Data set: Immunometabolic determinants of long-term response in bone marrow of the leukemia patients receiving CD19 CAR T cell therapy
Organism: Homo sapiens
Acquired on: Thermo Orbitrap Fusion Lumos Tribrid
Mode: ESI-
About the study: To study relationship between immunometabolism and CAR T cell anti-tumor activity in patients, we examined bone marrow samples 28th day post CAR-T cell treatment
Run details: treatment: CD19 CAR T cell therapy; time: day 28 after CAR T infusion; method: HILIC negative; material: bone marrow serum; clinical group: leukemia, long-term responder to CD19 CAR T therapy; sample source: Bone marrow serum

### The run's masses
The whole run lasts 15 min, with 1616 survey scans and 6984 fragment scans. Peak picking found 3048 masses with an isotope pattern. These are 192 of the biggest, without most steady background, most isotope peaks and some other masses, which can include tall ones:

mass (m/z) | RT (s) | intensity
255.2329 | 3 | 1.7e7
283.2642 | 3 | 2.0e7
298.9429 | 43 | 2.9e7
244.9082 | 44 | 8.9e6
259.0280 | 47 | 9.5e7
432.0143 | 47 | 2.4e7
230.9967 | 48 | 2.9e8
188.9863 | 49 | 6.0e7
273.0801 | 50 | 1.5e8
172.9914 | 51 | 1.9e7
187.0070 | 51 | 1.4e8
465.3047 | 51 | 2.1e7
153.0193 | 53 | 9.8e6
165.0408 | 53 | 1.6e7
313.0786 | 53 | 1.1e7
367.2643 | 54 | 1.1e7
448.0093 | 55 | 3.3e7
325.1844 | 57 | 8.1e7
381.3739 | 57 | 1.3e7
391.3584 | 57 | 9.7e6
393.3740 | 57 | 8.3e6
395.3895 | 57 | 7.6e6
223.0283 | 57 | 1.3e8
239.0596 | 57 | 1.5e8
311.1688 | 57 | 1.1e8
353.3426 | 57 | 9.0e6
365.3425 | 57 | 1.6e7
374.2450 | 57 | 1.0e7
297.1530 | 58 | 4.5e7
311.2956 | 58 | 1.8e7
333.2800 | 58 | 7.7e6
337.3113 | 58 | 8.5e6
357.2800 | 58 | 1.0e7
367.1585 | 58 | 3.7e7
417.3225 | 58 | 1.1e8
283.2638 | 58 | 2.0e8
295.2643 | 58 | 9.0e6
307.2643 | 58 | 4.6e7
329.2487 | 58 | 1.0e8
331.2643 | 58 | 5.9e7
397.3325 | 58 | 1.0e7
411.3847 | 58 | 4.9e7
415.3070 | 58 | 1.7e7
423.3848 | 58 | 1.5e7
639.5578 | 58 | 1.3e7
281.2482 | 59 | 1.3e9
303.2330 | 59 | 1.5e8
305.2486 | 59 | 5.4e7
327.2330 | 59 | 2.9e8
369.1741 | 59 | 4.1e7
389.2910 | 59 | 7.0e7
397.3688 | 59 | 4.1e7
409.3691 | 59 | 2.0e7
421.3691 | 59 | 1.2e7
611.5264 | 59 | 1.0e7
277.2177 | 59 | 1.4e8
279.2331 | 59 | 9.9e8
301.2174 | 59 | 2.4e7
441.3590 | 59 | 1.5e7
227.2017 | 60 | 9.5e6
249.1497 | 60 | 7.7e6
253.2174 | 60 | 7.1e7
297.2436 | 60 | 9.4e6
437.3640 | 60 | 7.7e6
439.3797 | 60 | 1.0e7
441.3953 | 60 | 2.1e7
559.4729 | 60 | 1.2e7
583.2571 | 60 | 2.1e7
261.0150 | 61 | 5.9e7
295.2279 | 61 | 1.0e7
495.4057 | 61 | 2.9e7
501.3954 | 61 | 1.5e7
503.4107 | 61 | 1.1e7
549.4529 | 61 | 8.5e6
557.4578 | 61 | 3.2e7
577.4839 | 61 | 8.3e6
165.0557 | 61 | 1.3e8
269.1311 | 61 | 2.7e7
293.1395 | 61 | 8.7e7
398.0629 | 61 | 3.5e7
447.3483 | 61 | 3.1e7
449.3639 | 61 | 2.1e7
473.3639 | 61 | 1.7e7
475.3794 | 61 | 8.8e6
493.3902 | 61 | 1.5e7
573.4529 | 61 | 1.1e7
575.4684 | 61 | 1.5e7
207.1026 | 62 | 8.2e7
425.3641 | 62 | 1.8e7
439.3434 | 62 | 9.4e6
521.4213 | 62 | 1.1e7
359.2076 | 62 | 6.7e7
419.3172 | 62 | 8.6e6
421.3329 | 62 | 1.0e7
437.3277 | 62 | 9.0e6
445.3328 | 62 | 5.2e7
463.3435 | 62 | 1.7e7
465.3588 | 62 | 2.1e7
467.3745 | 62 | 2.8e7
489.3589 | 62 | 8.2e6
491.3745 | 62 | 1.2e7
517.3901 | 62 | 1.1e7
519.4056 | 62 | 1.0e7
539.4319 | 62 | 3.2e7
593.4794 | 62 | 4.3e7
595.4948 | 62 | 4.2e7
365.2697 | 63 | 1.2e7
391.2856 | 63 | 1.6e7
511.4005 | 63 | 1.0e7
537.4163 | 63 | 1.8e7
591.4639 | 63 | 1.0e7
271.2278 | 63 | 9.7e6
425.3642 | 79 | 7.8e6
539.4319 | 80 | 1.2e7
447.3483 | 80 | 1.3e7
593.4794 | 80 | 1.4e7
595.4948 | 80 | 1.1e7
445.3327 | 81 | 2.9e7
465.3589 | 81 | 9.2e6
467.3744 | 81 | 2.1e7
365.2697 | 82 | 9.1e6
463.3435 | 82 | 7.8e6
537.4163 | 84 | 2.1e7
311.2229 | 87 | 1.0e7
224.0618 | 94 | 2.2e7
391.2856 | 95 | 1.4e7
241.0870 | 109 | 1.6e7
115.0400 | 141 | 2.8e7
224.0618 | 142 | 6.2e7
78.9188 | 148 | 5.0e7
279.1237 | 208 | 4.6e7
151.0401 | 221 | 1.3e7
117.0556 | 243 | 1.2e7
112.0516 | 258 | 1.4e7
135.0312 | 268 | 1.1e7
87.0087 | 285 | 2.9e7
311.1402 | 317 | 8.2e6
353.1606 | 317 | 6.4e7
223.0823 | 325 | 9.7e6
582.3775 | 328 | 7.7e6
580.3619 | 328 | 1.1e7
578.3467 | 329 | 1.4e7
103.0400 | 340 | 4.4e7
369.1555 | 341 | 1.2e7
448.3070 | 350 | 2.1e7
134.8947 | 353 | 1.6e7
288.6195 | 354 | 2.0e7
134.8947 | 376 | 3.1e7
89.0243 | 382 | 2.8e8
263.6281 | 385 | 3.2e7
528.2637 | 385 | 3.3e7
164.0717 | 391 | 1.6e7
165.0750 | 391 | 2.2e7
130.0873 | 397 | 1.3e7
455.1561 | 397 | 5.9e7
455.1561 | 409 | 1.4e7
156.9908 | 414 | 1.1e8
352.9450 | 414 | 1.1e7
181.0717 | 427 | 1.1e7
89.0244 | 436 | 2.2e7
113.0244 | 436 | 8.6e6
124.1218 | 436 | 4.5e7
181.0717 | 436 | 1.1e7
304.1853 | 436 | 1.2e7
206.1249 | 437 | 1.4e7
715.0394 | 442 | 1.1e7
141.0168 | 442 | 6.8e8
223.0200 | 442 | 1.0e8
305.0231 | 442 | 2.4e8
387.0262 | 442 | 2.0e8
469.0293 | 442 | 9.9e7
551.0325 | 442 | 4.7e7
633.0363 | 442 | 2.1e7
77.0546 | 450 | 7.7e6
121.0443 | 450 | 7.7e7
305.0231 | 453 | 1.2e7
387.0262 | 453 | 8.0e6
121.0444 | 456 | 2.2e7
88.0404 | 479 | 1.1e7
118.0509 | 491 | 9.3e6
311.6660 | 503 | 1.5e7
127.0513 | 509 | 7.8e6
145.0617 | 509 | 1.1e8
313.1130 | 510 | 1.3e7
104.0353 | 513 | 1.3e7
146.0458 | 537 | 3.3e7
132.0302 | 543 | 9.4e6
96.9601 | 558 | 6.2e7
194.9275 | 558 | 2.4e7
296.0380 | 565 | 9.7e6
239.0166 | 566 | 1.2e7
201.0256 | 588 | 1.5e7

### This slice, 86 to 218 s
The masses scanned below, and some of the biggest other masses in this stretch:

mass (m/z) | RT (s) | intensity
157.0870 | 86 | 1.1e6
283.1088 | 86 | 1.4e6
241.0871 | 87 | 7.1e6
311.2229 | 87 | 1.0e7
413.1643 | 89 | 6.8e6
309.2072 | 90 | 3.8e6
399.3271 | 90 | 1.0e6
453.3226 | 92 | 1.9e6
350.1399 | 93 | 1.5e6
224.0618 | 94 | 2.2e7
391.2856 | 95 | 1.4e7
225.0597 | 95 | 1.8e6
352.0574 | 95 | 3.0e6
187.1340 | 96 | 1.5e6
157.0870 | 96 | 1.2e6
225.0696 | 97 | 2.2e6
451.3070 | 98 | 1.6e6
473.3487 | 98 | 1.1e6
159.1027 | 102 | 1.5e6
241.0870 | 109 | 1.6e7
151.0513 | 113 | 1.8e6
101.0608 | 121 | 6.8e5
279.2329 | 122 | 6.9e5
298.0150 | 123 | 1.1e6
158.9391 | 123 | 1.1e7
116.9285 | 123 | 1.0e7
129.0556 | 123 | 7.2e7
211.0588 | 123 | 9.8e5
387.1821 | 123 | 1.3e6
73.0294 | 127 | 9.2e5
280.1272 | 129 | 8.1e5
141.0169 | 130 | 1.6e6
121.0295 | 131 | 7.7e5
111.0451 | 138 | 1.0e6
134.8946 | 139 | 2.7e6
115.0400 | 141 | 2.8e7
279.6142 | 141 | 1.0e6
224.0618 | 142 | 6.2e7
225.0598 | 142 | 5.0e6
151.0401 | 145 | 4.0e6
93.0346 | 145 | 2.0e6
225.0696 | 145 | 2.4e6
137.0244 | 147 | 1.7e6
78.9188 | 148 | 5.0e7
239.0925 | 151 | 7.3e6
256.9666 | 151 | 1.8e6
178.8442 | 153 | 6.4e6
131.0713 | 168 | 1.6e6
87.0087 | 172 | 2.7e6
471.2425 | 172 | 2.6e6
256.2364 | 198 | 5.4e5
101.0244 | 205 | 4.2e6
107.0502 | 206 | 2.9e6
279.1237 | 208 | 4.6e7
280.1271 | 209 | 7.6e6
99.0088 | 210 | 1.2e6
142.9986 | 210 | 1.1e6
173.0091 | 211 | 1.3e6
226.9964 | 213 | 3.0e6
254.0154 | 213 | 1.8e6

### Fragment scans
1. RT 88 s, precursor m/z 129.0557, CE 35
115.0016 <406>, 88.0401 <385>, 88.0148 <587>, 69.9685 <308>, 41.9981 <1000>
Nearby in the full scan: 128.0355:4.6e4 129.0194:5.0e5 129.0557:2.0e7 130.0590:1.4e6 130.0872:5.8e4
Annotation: Ion formula C6H9O3-; adduct and structure open. Some main peaks are unassigned, so the spectrum may be mixed.

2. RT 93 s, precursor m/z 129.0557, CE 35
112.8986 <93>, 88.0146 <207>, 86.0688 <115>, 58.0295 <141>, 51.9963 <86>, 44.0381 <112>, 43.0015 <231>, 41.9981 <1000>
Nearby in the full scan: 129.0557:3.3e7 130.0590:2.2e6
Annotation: Best ion formula, uncertain: C6H9O3-. Some main peaks are unassigned, so the spectrum may be mixed.

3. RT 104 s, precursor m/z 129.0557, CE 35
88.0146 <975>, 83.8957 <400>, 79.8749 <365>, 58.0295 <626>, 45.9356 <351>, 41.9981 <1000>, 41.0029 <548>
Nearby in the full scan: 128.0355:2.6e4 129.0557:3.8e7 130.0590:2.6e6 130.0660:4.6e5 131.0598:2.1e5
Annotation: Best ion formula, uncertain: C6H9O3-. Some main peaks are unassigned, so the spectrum may be mixed.

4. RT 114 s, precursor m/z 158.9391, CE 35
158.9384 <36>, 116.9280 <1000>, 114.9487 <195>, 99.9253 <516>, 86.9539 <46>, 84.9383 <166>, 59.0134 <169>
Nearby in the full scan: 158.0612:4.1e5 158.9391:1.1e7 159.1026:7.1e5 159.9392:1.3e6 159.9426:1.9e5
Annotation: Reads as inorganic or metal-containing ion. Confidence 0.80.

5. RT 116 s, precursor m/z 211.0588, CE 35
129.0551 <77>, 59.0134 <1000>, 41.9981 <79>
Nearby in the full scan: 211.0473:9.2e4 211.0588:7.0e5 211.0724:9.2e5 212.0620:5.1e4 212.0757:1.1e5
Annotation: Best ion formula, uncertain: C8H12NaO5-. Another ion of the same compound would help confirm this. Confidence 0.89. The spectrum may be mixed.
Annotated peaks:
59.0134 C2H3O2-
129.0551 C6H9O3-

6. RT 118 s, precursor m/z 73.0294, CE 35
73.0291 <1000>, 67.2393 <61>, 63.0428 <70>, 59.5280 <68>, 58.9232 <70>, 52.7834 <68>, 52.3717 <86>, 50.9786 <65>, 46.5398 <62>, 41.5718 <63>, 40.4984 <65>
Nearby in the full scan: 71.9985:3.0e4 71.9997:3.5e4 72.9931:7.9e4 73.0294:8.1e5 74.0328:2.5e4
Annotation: Best ion formula, uncertain: C3H5O2-.

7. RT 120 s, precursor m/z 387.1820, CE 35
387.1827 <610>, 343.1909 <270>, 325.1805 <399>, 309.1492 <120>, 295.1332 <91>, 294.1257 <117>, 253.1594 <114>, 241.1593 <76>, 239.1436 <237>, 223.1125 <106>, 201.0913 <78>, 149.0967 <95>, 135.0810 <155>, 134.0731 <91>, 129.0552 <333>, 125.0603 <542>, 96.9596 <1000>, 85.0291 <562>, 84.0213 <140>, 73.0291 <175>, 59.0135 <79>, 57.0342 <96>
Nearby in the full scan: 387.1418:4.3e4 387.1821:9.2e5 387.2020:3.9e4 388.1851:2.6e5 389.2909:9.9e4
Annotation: Mass differences fit CO2 to 343.1909. Small ions: 149.0967 C10H13O-, 135.0810 C9H11O-, 129.0552 C6H9O3-, 125.0603 C7H9O2-, 85.0291 C4H5O2-, 73.0291 C3H5O2-, 59.0135 C2H3O2-, 57.0342 C3H5O-. Formula: undetermined. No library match.

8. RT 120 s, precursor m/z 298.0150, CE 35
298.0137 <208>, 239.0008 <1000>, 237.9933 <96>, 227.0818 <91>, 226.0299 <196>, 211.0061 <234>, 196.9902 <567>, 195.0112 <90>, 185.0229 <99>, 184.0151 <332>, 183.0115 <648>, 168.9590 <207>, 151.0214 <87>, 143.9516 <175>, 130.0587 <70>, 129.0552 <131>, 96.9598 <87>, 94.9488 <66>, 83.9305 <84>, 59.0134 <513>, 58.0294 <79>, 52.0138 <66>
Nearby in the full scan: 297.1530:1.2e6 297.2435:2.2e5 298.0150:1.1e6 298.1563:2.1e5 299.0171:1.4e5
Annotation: Small ions: 59.0134 C2H3O2-, 58.0294 C2H4NO-. Formula: undetermined. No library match.

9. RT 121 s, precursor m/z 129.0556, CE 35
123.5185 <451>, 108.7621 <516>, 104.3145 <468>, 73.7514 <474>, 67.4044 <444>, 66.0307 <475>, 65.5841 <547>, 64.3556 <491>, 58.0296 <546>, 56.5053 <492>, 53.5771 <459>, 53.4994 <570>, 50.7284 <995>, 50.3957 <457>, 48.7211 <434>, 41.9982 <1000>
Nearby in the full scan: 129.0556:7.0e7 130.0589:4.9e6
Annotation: Best ion formula, uncertain: C6H9O3-. Some main peaks are unassigned, so the spectrum may be mixed.

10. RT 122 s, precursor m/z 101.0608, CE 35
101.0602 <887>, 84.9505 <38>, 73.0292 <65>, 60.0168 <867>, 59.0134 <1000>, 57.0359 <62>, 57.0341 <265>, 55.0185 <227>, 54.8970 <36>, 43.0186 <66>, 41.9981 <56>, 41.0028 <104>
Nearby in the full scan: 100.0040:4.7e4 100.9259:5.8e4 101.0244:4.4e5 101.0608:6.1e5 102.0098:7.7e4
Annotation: Likely formula C5H10O2 ([M-H]-, ion C5H9O2-). Confidence 0.99.
Annotated peaks:
41.0028 C2HO-
43.0186 C2H3O-
55.0185 C3H3O-
57.0341 C3H5O-
59.0134 C2H3O2-
73.0292 C3H5O2-
101.0602 precursor
Structure candidates for C5H10O2 [M-H]-, most likely first:
Pivalic acid, CC(C)(C)C(=O)O, p=0.25
2-methylbutanoate, CCC(C)C(=O)O, p=0.09
isovalerate, CC(C)CC(=O)O, p=0.06
Propyl acetate, CCCOC(C)=O, p=0.04
other, p=0.56

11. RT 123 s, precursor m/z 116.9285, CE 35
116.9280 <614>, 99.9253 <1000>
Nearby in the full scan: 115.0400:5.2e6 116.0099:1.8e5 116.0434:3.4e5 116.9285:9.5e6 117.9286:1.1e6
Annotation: Reads as inorganic or metal-containing ion. A better scan would help confirm this. Confidence 0.78.

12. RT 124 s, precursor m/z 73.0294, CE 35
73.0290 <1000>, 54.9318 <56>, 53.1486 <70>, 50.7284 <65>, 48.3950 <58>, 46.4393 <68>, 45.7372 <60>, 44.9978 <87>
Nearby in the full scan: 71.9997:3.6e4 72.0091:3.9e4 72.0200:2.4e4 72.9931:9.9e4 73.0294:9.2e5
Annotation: Ion formula C3H5O2-; adduct and structure open. A better scan would help confirm this.

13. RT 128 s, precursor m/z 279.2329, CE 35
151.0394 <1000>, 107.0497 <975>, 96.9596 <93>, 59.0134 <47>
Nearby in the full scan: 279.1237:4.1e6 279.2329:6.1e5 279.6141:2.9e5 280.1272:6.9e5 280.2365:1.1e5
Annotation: Ion formula C18H31O2-; adduct and structure open. Some main peaks are unassigned, so the spectrum may be mixed. The spectrum may be mixed.

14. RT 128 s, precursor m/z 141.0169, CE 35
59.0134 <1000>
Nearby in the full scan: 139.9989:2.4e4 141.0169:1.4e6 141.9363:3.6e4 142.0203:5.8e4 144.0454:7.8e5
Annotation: Ion formula C4H6NaO4-; adduct and structure open. Another ion of the same compound would help confirm this. Confidence 0.92.
Annotated peaks:
59.0134 C2H3O2-

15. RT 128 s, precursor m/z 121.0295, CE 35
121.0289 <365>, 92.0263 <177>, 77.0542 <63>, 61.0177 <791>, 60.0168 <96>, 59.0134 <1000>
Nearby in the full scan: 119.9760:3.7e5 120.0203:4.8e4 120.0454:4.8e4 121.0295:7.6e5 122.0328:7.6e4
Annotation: Likely formula C7H6O2 ([M-H]-, ion C7H5O2-).

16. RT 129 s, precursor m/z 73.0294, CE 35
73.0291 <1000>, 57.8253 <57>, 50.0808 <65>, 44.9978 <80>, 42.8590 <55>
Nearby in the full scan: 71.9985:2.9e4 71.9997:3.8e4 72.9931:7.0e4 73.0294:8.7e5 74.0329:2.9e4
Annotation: Ion formula C3H5O2-; adduct and structure open. A better scan would help confirm this.

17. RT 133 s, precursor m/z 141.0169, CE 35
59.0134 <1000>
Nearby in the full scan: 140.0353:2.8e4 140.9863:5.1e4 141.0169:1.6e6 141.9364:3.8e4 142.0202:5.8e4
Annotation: Ion formula C4H6NaO4-; adduct and structure open. Another ion of the same compound would help confirm this. Confidence 0.90.
Annotated peaks:
59.0134 C2H3O2-

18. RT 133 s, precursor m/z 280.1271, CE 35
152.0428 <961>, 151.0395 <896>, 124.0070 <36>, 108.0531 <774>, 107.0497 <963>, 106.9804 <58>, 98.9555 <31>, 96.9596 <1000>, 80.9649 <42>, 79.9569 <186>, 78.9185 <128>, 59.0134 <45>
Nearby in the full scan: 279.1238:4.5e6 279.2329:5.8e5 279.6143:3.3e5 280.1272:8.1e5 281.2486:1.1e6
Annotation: Ion formula C15H19O5-; adduct and structure open. The selected precursor is its M+1 isotope peak.

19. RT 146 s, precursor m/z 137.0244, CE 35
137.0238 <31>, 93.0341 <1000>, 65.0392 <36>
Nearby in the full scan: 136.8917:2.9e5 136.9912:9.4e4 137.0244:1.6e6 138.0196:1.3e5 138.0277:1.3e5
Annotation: Likely formula C7H6O3 ([M-H]-, ion C7H5O3-). Confidence 0.95.
Annotated peaks:
93.0341 C6H5O-
137.0238 precursor

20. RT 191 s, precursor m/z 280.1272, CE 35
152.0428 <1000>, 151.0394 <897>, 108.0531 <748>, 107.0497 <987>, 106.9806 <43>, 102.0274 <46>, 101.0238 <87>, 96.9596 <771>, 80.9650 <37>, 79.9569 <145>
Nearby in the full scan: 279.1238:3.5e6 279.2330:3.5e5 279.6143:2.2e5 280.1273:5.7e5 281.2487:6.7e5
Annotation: Ion formula C15H19O5-; adduct and structure open. The selected precursor is its M+1 isotope peak.

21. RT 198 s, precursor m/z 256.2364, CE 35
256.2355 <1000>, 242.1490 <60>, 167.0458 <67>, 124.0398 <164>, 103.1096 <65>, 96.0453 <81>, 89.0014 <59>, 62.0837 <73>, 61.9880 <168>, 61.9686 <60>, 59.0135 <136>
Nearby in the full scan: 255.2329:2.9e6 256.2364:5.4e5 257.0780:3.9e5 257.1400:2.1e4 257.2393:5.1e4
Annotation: Best ion formula, uncertain: C16H31O2-. The selected precursor is its M+1 isotope peak.

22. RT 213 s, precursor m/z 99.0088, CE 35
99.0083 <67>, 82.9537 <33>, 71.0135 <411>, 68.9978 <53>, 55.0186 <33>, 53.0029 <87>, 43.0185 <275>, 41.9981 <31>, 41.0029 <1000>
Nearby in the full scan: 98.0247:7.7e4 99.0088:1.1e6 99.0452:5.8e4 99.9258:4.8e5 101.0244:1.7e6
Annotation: Ion formula C4H3O3-; adduct and structure open. Confidence 1.00.
Annotated peaks:
41.0029 C2HO-
43.0185 C2H3O-
53.0029 C3HO-
68.9978 C3HO2-
71.0135 C3H3O2-
99.0083 precursor

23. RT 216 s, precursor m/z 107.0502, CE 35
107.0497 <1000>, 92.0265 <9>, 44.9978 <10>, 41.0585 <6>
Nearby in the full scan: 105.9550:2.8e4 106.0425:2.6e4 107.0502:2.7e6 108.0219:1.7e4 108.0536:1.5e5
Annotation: Ion formula C7H7O-; adduct and structure open.

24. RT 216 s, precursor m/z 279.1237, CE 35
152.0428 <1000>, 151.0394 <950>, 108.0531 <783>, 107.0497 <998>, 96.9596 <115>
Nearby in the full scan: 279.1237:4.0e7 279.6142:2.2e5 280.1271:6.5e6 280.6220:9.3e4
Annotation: Likely formula C15H20O5 ([M-H]-, ion C15H19O5-). Confidence 0.96.
Annotated peaks:
107.0497 C7H7O-
151.0394 C8H7O3-
Structure candidates for C15H20O5 [M-H]-, most likely first:
3-(4-carboxy-4-methylpentoxy)-4-methylbenzoic acid, Cc1ccc(C(=O)O)cc1OCCCC(C)(C)C(=O)O, p=0.20
other, p=0.80

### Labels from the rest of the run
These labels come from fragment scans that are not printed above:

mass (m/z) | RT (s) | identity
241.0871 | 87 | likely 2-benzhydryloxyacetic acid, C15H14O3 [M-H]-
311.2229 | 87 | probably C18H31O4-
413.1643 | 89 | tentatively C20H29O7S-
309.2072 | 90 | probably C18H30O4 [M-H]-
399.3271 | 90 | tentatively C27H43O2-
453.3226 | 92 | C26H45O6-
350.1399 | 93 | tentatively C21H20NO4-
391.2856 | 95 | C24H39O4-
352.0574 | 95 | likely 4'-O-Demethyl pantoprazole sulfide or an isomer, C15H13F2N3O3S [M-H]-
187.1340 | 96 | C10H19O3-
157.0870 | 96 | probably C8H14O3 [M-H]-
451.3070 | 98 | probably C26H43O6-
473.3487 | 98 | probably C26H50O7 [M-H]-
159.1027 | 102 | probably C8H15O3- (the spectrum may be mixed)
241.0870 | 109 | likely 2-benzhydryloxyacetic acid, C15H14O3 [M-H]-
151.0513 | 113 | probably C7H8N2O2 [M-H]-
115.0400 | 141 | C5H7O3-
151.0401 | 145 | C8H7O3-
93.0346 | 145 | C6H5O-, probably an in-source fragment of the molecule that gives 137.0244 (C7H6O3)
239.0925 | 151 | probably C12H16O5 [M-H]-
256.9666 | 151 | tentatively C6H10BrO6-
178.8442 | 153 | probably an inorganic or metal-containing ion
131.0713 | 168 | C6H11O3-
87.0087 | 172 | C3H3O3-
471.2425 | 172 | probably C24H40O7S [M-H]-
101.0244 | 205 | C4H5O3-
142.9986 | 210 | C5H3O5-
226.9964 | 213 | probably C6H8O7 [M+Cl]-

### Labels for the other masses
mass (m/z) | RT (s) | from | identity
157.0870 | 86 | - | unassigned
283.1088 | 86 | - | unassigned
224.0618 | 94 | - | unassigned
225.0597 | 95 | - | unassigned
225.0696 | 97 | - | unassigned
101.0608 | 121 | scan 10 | probably C5H10O2 [M-H]-
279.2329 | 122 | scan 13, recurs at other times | probably C18H31O2- (the spectrum may be mixed) (perhaps background, or a peak's tail)
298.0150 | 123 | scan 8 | unassigned
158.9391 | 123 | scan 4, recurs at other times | probably an inorganic or metal-containing ion (perhaps background, or a peak's tail)
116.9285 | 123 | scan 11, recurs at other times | probably an inorganic or metal-containing ion (perhaps background, or a peak's tail)
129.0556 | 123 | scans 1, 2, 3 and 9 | probably C6H9O3- (the spectrum may be mixed)
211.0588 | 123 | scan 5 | tentatively C8H12NaO5- (the spectrum may be mixed)
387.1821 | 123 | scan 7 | unassigned
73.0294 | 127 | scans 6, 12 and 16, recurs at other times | tentatively C3H5O2- (perhaps background, or a peak's tail)
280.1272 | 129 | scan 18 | perhaps an isotope peak of C15H19O5-
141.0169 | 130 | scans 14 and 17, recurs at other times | probably C4H6NaO4- (perhaps background, or a peak's tail)
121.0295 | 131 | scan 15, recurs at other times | probably C7H6O2 [M-H]- (perhaps background, or a peak's tail)
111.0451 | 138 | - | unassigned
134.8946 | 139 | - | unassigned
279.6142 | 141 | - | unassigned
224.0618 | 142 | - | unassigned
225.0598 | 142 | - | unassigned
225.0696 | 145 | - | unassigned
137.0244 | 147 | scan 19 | probably C7H6O3 [M-H]-
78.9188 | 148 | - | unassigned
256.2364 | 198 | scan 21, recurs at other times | perhaps an isotope peak of C16H31O2- (perhaps background, or a peak's tail)
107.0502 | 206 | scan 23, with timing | C7H7O-, probably an in-source fragment of the molecule that gives 279.1237 (C15H20O5)
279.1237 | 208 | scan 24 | probably C15H20O5 [M-H]-
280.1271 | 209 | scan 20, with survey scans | probably an isotope peak of 279.1237
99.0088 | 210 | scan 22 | C4H3O3-
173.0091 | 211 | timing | probably [M-H-H2O]- of the molecule that gives 226.9964 (C6H8O7)
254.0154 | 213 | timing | probably [M+NO3]- of the molecule that gives 226.9964 (C6H8O7)

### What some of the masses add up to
- At 147 s, 2 masses probably come from one molecule, C7H6O3: 137.0244 [M-H]- and 93.0346 fragment.
- At 208 s, 2 masses probably come from one molecule, C15H20O5: 279.1237 [M-H]- and 107.0502 fragment.
- At 213 s, 3 masses probably come from one molecule, C6H8O7: 226.9964 [M+Cl]-, 254.0154 [M+NO3]- and 173.0091 [M-H-H2O]-.